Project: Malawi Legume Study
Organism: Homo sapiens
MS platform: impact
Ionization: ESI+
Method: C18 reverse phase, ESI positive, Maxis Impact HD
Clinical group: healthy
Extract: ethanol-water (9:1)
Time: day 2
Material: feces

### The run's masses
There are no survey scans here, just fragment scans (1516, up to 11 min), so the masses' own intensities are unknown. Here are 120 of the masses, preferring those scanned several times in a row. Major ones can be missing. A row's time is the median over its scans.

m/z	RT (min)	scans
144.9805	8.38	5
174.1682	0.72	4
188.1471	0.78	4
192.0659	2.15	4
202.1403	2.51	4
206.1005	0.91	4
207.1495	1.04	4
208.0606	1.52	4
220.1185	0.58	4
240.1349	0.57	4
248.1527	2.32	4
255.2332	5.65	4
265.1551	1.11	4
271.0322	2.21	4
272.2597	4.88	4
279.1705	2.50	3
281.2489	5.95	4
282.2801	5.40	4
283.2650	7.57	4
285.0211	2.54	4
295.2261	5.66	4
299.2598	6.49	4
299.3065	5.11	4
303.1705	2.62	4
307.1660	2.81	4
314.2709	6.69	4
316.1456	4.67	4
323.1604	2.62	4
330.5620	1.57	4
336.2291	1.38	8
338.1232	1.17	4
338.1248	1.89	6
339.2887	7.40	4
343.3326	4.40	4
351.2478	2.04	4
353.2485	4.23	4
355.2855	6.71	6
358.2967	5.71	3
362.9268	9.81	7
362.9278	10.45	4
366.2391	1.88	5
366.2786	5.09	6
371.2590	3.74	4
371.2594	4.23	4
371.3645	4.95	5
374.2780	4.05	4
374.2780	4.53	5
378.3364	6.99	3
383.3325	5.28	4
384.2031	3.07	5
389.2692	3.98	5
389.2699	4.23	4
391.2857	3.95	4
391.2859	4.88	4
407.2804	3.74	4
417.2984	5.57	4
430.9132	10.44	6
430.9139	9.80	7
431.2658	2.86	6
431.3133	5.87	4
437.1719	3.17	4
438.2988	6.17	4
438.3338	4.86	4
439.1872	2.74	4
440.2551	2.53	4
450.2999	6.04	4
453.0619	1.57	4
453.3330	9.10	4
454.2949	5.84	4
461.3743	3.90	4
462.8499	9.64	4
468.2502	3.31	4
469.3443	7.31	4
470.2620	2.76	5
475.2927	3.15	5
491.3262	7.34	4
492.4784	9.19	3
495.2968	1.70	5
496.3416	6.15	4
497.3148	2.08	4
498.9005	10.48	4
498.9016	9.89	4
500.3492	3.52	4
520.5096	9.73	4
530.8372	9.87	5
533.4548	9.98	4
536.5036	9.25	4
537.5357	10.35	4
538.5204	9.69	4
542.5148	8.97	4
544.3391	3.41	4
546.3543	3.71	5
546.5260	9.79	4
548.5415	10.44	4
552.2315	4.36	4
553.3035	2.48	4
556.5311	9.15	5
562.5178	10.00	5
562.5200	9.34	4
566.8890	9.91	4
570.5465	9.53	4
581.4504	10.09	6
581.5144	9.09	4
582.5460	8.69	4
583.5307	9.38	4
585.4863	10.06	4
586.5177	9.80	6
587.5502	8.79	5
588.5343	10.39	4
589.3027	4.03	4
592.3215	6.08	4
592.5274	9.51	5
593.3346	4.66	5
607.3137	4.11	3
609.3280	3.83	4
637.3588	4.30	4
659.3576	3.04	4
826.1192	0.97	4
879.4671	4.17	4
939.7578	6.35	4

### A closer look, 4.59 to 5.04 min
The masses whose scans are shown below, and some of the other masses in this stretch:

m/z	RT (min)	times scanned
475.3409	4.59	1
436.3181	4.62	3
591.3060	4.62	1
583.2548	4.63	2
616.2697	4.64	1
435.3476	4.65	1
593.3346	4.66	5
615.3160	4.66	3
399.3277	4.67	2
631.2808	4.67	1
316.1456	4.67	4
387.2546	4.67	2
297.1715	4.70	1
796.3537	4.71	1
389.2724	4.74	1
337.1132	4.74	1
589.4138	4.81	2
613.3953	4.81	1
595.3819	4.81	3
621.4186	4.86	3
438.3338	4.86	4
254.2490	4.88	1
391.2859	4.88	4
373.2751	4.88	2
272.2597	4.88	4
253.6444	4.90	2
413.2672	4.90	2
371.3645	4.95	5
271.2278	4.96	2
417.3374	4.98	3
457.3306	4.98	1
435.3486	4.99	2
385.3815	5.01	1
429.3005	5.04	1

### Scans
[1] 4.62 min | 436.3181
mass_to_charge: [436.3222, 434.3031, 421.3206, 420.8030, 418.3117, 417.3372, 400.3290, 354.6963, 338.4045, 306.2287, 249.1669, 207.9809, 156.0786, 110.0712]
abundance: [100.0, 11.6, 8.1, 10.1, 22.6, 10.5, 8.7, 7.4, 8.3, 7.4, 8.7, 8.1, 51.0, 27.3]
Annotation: Tentative composition C24H42N3O4+. Confidence 0.56.
Fragment ions:
- 110.0712 C5H8N3+
- 418.3117 C24H40N3O3+ (H2O lost)
- 436.3222 precursor

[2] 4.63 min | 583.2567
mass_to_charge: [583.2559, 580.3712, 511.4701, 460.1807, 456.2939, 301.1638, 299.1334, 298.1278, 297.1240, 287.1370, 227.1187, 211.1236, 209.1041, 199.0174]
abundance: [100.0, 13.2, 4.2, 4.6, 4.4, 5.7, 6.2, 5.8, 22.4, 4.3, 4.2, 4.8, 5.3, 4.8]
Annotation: Tentative composition C33H35N4O6+. Confidence 0.84.
Chance of each structure for C33H34N4O6 [M+H]+:
- C=CC1=C(C)C(=O)NC1=Cc1[nH]c(Cc2[nH]c3c(c2CCC(=O)O)C(C)C2=C(C=C)C(=O)NC2=C3)c(CCC(=O)O)c1C: 0.05
- C=Cc1c(C=C2NC(=O)C(CCC(=O)O)=C2C)[nH]c(C=c2[nH]c(=CC3=NC(=O)C(CCC(=O)O)=C3C)c(C)c2C=C)c1C: 0.05
- none of these: 0.90
Fragment ions:
- 211.1236 C14H15N2+
- 227.1187 C14H15N2O+
- 297.1240 C17H17N2O3+
- 299.1334 C12H19N4O5+
- 583.2559 precursor

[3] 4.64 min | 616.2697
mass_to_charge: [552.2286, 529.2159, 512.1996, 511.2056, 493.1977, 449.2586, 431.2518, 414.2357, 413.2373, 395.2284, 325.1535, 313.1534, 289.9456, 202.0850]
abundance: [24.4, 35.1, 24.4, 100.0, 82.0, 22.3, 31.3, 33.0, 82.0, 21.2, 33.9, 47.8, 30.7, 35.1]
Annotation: Tentative composition C34H38N3O8+. This ion alone may not settle the call. Confidence 0.58.
Fragment ions:
- 202.0850 C12H12NO2+
- 313.1534 C18H21N2O3+
- 325.1535 C19H21N2O3+
- 449.2586 C31H33N2O+ (C3H5NO7 lost)
- 511.2056 C27H31N2O8+ (C7H7N lost)

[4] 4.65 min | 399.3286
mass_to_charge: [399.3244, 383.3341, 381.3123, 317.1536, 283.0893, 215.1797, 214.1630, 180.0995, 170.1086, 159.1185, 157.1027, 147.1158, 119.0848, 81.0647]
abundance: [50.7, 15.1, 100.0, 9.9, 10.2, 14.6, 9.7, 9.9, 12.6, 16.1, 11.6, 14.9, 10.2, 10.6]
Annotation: Tentative composition C27H43O2+. Confidence 0.84.
Chance of each structure for C27H44O3 [M+H-H2O]+:
- Calcitriol, C=C1C(=CC=C2CCCC3(C)C2CCC3C(C)CCCC(C)(C)O)CC(O)CC1O: 0.25
- Secalciferol, C=C1CCC(O)CC1=CC=C1CCCC2(C)C1CCC2C(C)CCC(O)C(C)(C)O: 0.19
- Tacalcitol, C=C1C(=CC=C2CCCC3(C)C2CCC3C(C)CCC(O)C(C)C)CC(O)CC1O: 0.06
- none of these: 0.50
Fragment ions:
- 119.0848 C9H11+
- 147.1158 C11H15+
- 157.1027 C12H13+
- 159.1185 C12H15+
- 215.1797 C16H23+ (C11H20O2 lost)
- 381.3123 C27H41O+ (H2O lost)
- 399.3244 precursor

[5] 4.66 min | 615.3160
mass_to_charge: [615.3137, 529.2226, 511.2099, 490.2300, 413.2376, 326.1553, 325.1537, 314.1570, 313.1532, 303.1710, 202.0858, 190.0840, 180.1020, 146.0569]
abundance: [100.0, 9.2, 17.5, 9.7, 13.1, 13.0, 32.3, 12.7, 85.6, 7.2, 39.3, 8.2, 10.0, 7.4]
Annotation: [M+Na]+ of C33H44N4O6; best candidate, uncertain: Urobilinogen, CCC1=C(C)C(Cc2[nH]c(Cc3[nH]c(CC4NC(=O)C(C)=C4CC)c(C)c3CCC(=O)O)c(CCC(=O)O)c2C)NC1=O. Confidence 0.63.
Chance of each structure for C33H44N4O6 [M+Na]+:
- Urobilinogen, CCC1=C(C)C(Cc2[nH]c(Cc3[nH]c(CC4NC(=O)C(C)=C4CC)c(C)c3CCC(=O)O)c(CCC(=O)O)c2C)NC1=O: 0.63
- CCC1=C(C)C(Cc2[nH]c(Cc3[nH]c(CC4NC(=O)C(CC)=C4C)c(C)c3CCC(=O)O)c(CCC(=O)O)c2C)NC1=O: 0.07
- none of these: 0.30
Fragment ions:
- 180.1020 C10H14NO2+
- 511.2099 C30H32NaO6+ (C3H12N4 lost)

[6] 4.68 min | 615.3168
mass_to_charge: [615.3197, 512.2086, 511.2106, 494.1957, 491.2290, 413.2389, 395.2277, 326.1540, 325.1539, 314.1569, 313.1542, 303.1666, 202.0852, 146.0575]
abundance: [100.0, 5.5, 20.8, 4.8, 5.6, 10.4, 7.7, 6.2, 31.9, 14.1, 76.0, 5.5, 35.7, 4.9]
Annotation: [M+Na]+ of C33H44N4O6; best candidate, uncertain: Urobilinogen, CCC1=C(C)C(Cc2[nH]c(Cc3[nH]c(CC4NC(=O)C(C)=C4CC)c(C)c3CCC(=O)O)c(CCC(=O)O)c2C)NC1=O. Confidence 0.62.
Chance of each structure for C33H44N4O6 [M+Na]+:
- Urobilinogen, CCC1=C(C)C(Cc2[nH]c(Cc3[nH]c(CC4NC(=O)C(C)=C4CC)c(C)c3CCC(=O)O)c(CCC(=O)O)c2C)NC1=O: 0.62
- CCC1=C(C)C(Cc2[nH]c(Cc3[nH]c(CC4NC(=O)C(CC)=C4C)c(C)c3CCC(=O)O)c(CCC(=O)O)c2C)NC1=O: 0.07
- none of these: 0.31
Fragment ions:
- 511.2106 C30H32NaO6+ (C3H12N4 lost)
- 512.2086 C29H31NNaO6+ (C4H13N3 lost)
- 615.3197 precursor

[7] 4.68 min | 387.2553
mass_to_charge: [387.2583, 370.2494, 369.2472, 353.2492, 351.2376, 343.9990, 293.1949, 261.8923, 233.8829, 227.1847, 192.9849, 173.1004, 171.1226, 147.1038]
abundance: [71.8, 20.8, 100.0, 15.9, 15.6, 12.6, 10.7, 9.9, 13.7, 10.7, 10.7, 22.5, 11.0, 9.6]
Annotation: Tentative composition C24H35O4+.

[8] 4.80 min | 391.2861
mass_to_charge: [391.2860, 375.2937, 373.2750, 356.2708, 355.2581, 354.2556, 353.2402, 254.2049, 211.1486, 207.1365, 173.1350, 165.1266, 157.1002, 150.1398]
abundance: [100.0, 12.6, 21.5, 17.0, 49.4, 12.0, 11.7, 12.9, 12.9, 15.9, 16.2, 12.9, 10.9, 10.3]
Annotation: Tentative composition C24H39O4+.

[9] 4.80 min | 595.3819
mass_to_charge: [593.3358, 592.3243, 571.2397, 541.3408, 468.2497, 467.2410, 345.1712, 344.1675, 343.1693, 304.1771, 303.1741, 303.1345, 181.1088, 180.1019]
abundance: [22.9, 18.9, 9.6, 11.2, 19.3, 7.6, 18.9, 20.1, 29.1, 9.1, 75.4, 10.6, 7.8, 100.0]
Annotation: Tentative composition C33H55O9+. This scan alone may not settle the call. Some main peaks are unassigned, so the spectrum may be mixed.

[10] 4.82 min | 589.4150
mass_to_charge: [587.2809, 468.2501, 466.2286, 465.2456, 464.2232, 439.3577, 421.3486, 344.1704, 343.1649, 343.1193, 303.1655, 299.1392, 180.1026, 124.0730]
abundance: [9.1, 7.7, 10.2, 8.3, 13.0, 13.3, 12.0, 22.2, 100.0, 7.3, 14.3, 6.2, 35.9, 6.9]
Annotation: The ion is C35H57O7+. This scan alone may not settle the call. Some main peaks are unassigned, so the spectrum may be mixed.

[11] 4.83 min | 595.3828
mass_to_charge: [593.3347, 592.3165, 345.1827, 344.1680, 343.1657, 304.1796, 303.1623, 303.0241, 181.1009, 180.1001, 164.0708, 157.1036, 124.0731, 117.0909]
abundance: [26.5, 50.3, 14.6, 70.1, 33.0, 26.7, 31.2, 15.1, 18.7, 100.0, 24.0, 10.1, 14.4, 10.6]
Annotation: Tentative composition C33H55O9+. This scan alone may not settle the call. Some main peaks are unassigned, so the spectrum may be mixed.

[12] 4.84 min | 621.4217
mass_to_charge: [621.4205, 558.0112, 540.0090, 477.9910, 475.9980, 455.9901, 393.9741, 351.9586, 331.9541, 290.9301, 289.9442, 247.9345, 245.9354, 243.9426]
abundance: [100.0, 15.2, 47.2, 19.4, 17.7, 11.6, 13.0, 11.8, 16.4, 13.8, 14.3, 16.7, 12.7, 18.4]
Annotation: The ion is C30H62NaO11+. This ion alone may not settle the call. Some main peaks are unassigned, so the spectrum may be mixed.

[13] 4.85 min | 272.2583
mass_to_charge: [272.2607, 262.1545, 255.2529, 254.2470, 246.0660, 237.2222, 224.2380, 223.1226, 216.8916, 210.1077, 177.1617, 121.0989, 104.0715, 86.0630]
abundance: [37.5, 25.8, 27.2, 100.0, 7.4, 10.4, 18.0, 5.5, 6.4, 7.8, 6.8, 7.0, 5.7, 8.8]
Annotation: Ion C16H34NO2+, likely [M+H]+ of C16H33NO2; structure open. Confidence 0.78.
Fragment ions:
- 104.0715 C4H10NO2+ (C12H24 lost)
- 224.2380 C15H30N+ (CH4O2 lost)
- 237.2222 C16H29O+ (H2O + NH3 lost)
- 254.2470 C16H32NO+ (H2O lost)
- 272.2607 precursor

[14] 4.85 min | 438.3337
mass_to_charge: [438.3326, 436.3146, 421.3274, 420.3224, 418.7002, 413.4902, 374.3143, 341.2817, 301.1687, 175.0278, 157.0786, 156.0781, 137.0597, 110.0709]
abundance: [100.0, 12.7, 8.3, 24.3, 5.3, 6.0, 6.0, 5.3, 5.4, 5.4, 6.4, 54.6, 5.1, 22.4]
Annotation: Tentative composition C24H44N3O4+. Confidence 0.66.
Chance of each structure for C24H43N3O4 [M+H]+:
- CCCCCCCCCCCCCCCC(O)CC(=O)NC(Cc1cnc[nH]1)C(=O)O (in silico): 0.11
- CCCCCCCCCCCCCCCCC(O)C(=O)NC(Cc1cnc[nH]1)C(=O)O (in silico): 0.05
- none of these: 0.84
Fragment ions:
- 110.0709 C5H8N3+
- 137.0597 C8H9O2+
- 156.0781 C6H10N3O2+
- 341.2817 C19H37N2O3+ (C5H7NO lost)
- 420.3224 C24H42N3O3+ (H2O lost)
- 438.3326 precursor

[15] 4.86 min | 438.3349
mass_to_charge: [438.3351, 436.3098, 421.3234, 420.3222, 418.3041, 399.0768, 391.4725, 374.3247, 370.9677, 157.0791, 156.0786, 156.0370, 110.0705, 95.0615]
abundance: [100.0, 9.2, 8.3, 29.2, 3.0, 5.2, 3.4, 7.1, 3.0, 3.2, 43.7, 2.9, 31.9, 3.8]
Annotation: Tentative composition C24H44N3O4+. Confidence 0.80.
Chance of each structure for C24H43N3O4 [M+H]+:
- CCCCCCCCCCCCCCCC(O)CC(=O)NC(Cc1cnc[nH]1)C(=O)O (in silico): 0.11
- CCCCCCCCCCCCCCCCC(O)C(=O)NC(Cc1cnc[nH]1)C(=O)O (in silico): 0.05
- none of these: 0.84
Fragment ions:
- 95.0615 C5H7N2+
- 110.0705 C5H8N3+
- 420.3222 C24H42N3O3+ (H2O lost)
- 438.3351 precursor

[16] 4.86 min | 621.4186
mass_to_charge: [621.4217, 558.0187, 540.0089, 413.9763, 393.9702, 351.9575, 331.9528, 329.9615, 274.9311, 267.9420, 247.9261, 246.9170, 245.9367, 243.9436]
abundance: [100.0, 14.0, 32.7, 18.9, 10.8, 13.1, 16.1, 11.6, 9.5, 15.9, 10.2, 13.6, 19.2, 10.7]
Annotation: The ion is C30H62NaO11+. This ion alone may not settle the call. Some main peaks are unassigned, so the spectrum may be mixed.

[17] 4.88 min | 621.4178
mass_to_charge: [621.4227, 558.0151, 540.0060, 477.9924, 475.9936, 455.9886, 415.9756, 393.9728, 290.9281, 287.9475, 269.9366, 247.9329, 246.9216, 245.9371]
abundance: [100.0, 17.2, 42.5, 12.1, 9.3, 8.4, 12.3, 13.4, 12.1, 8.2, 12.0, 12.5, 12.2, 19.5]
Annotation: The ion is C30H62NaO11+. This ion alone may not settle the call. Some main peaks are unassigned, so the spectrum may be mixed.

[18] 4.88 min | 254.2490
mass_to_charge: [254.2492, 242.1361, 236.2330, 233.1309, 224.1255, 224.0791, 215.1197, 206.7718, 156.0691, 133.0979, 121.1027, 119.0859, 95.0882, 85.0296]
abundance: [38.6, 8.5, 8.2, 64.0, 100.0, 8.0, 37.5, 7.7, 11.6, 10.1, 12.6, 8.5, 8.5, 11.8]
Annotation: Tentative composition C16H32NO+. This scan alone may not settle the call. Some main peaks are unassigned, so the spectrum may be mixed.

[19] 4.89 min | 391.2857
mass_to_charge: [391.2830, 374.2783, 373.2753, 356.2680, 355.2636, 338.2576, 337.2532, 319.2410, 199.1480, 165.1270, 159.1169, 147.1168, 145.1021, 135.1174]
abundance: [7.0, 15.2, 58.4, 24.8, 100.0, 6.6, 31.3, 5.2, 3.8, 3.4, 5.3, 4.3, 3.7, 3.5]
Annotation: Likely cholic acid, CC(CCC(=O)O)C1CCC2C3C(O)CC4CC(O)CCC4(C)C3CC(O)C12C or a close isomer (C24H40O5, [M+H-H2O]+). Confidence 0.75. Class: Steroids and steroid derivatives.
Chance of each structure:
- cholic acid, CC(CCC(=O)O)C1CCC2C3C(O)CC4CC(O)CCC4(C)C3CC(O)C12C as [M+H-H2O]+: 0.36
- CC(CCC(=O)O)C1CCC2C3CCC4CC(O)CCC4(C)C34OC4CC12C as [M+H]+: 0.04
- 3beta-Hydroxy-11-oxo-5beta-cholan-24-oic Acid, CC(CCC(=O)O)C1CCC2C3CCC4CC(O)CCC4(C)C3C(=O)CC12C as [M+H]+: 0.04
- CC(CCC(=O)O)C1CCC2C3C(O)CC4CC(O)CCC4(C)C3C(O)CC12C as [M+H-H2O]+: 0.04
- 3alpha,12alpha,15alpha-Trihydroxy-5beta-cholan-24-oic Acid, CC(CCC(=O)O)C1CC(O)C2C3CCC4CC(O)CCC4(C)C3CC(O)C12C as [M+H-H2O]+: 0.04
- none of these: 0.48
Fragment ions:
- 147.1168 C11H15+
- 159.1169 C12H15+
- 319.2410 C24H31+
- 337.2532 C24H33O+ (3 H2O lost)
- 355.2636 C24H35O2+ (2 H2O lost)
- 373.2753 C24H37O3+ (H2O lost)
- 391.2830 precursor

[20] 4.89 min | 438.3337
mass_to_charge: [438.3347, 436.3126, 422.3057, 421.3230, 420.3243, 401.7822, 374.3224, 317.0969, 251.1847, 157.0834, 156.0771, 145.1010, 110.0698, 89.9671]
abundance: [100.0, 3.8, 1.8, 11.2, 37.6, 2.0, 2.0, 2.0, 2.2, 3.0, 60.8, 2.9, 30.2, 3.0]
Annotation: Tentative composition C24H44N3O4+. This scan alone may not settle the call. Confidence 0.79.
Chance of each structure for C24H43N3O4 [M+H]+:
- CCCCCCCCCCCCCCCC(O)CC(=O)NC(Cc1cnc[nH]1)C(=O)O (in silico): 0.08
- CCCCCCCCCCCCCCCCC(O)C(=O)NC(Cc1cnc[nH]1)C(=O)O (in silico): 0.04
- none of these: 0.88
Fragment ions:
- 145.1010 C11H13+
- 156.0771 C6H10N3O2+
- 420.3243 C24H42N3O3+ (H2O lost)
- 438.3347 precursor

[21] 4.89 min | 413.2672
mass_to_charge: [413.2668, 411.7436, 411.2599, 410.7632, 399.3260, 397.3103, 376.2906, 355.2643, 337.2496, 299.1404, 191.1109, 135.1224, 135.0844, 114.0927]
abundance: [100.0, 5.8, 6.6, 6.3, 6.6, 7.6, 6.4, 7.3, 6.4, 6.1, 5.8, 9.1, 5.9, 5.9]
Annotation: Tentative composition C24H38NaO4+.

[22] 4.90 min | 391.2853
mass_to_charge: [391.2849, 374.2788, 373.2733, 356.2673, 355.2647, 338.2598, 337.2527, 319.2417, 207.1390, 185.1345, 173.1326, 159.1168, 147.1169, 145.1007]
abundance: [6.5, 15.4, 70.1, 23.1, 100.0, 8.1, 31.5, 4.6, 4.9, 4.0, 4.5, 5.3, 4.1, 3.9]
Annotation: Likely cholic acid, CC(CCC(=O)O)C1CCC2C3C(O)CC4CC(O)CCC4(C)C3CC(O)C12C or a close isomer (C24H40O5, [M+H-H2O]+). Confidence 0.75.
Chance of each structure:
- cholic acid, CC(CCC(=O)O)C1CCC2C3C(O)CC4CC(O)CCC4(C)C3CC(O)C12C as [M+H-H2O]+: 0.35
- CC(CCC(=O)O)C1CCC2C3CCC4CC(O)CCC4(C)C34OC4CC12C as [M+H]+: 0.04
- 3beta-Hydroxy-11-oxo-5beta-cholan-24-oic Acid, CC(CCC(=O)O)C1CCC2C3CCC4CC(O)CCC4(C)C3C(=O)CC12C as [M+H]+: 0.04
- CC(CCC(=O)O)C1CCC2C3C(O)CC4CC(O)CCC4(C)C3C(O)CC12C as [M+H-H2O]+: 0.04
- 3alpha,12alpha,15alpha-Trihydroxy-5beta-cholan-24-oic Acid, CC(CCC(=O)O)C1CC(O)C2C3CCC4CC(O)CCC4(C)C3CC(O)C12C as [M+H-H2O]+: 0.04
- none of these: 0.49
Fragment ions:
- 147.1169 C11H15+
- 159.1168 C12H15+
- 173.1326 C13H17+
- 207.1390 C13H19O2+ (C11H20O2 lost)
- 319.2417 C24H31+
- 337.2527 C24H33O+ (3 H2O lost)
- 355.2647 C24H35O2+ (2 H2O lost)
- 373.2733 C24H37O3+ (H2O lost)
- 391.2849 precursor

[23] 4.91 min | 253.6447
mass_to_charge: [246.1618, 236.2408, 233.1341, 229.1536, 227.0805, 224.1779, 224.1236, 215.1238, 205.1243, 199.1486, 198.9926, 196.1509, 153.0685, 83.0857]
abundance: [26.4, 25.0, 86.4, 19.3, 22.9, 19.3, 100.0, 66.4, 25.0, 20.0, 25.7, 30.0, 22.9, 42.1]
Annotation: Not annotated.

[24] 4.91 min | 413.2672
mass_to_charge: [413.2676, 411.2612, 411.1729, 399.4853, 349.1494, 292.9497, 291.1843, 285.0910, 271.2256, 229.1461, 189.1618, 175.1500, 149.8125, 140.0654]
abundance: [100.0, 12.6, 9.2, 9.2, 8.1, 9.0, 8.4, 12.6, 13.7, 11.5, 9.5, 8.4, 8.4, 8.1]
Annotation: Tentative composition C24H38NaO4+. This scan alone may not settle the call.

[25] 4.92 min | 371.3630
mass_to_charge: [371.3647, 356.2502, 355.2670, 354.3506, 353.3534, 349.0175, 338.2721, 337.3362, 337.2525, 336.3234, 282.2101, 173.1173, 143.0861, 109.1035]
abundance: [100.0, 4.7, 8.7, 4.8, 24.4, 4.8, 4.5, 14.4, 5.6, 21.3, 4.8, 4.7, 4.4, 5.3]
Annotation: Tentative composition C22H47N2O2+. This scan alone may not settle the call.

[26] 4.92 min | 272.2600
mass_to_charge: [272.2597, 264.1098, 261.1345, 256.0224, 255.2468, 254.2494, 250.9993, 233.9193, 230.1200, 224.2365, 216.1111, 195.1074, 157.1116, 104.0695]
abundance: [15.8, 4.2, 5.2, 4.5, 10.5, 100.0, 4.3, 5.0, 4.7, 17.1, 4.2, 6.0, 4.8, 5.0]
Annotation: Ion C16H34NO2+, likely [M+H]+ of C16H33NO2; structure open. This scan alone may not settle the call. Confidence 0.75.
Fragment ions:
- 104.0695 C4H10NO2+ (C12H24 lost)
- 224.2365 C15H30N+ (CH4O2 lost)
- 254.2494 C16H32NO+ (H2O lost)
- 272.2597 precursor

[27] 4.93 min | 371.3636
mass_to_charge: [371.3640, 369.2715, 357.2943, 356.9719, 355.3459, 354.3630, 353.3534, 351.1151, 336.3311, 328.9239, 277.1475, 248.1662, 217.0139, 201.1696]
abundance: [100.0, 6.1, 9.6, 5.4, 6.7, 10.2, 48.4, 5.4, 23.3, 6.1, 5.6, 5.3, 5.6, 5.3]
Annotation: Tentative composition C22H47N2O2+.

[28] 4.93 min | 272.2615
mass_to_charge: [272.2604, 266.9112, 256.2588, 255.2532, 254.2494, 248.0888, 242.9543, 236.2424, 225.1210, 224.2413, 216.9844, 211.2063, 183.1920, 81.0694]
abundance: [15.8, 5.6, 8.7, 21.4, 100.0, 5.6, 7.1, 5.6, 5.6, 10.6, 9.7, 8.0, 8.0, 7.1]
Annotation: The ion is C16H34NO2+. This scan alone may not settle the call. Confidence 0.95.
Fragment ions:
- 81.0694 C6H9+
- 211.2063 C14H27O+ (C2H7NO lost)
- 254.2494 C16H32NO+ (H2O lost)
- 272.2604 precursor

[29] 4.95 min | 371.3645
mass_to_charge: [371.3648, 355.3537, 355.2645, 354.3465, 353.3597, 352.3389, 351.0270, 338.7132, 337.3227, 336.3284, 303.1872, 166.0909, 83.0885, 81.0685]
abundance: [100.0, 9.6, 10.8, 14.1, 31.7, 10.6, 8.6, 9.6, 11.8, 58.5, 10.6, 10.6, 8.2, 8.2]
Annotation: Tentative composition C22H47N2O2+. This scan alone may not settle the call.

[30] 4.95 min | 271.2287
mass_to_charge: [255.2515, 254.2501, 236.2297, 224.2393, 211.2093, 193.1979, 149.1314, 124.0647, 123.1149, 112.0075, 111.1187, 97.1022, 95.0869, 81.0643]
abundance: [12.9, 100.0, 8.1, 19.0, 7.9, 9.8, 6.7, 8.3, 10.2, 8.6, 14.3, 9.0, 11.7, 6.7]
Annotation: Tentative composition C16H31O3+. This scan alone may not settle the call. Some main peaks are unassigned, so the spectrum may be mixed.

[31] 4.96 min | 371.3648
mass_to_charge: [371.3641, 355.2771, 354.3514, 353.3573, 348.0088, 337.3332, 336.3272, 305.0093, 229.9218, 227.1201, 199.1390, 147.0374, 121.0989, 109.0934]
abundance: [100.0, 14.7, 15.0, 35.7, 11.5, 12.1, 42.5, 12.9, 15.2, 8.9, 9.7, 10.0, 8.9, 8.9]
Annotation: Tentative composition C22H47N2O2+. This scan alone may not settle the call.

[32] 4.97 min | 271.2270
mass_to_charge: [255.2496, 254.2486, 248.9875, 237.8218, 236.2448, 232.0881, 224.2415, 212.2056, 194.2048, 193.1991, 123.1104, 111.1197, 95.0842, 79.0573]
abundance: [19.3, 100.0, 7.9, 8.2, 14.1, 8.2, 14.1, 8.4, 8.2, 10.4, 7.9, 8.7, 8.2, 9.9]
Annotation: Tentative composition C16H31O3+. This scan alone may not settle the call. Some main peaks are unassigned, so the spectrum may be mixed.

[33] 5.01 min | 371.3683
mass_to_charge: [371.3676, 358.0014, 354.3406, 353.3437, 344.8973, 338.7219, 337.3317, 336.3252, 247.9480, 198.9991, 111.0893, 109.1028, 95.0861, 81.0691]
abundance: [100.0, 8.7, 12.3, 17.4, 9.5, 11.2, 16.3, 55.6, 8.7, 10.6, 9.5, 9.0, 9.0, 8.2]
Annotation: Tentative composition C22H47N2O2+. This scan alone may not settle the call.

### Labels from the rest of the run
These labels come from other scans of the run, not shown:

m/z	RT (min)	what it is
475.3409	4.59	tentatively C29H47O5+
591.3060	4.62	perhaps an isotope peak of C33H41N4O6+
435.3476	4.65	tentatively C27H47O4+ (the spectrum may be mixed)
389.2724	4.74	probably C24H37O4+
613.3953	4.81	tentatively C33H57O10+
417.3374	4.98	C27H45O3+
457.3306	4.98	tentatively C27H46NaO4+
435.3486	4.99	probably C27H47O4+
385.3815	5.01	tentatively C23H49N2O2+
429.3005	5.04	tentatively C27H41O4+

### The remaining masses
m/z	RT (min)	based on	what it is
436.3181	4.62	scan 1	tentatively C24H42N3O4+
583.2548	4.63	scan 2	tentatively C33H35N4O6+
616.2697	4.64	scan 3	tentatively C34H38N3O8+
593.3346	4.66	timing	probably [M+H]+ of the molecule that gives 615.3160 (tentatively Urobilinogen)
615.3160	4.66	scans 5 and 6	tentatively Urobilinogen, C33H44N4O6 [M+Na]+
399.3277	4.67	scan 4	tentatively C27H43O2+
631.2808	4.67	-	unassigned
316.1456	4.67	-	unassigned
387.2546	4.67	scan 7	tentatively C24H35O4+
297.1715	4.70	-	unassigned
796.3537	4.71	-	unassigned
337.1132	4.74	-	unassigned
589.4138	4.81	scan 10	probably C35H57O7+ (the spectrum may be mixed)
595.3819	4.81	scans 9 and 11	tentatively C33H55O9+ (the spectrum may be mixed)
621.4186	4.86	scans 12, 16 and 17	probably C30H62NaO11+ (the spectrum may be mixed)
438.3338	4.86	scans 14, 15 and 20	tentatively C24H44N3O4+
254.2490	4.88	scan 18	tentatively C16H32NO+ (the spectrum may be mixed)
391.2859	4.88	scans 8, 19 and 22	likely cholic acid or an isomer, C24H40O5 [M+H-H2O]+
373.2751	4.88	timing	probably [M+H-2H2O]+ of the molecule that gives 391.2859 (likely cholic acid or an isomer)
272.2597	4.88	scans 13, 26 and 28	probably C16H33NO2 [M+H]+
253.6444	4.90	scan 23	unassigned
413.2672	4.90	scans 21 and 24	tentatively C24H38NaO4+
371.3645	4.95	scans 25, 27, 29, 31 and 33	tentatively C22H47N2O2+
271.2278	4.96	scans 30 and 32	tentatively C16H31O3+ (the spectrum may be mixed)

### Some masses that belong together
- At 4.66 min, 2 masses probably come from one molecule, tentatively Urobilinogen (C33H44N4O6): 615.3160 [M+Na]+ and 593.3346 [M+H]+.
- At 4.88 min, 2 masses probably come from one molecule, likely cholic acid or an isomer (C24H40O5): 391.2859 [M+H-H2O]+ and 373.2751 [M+H-2H2O]+.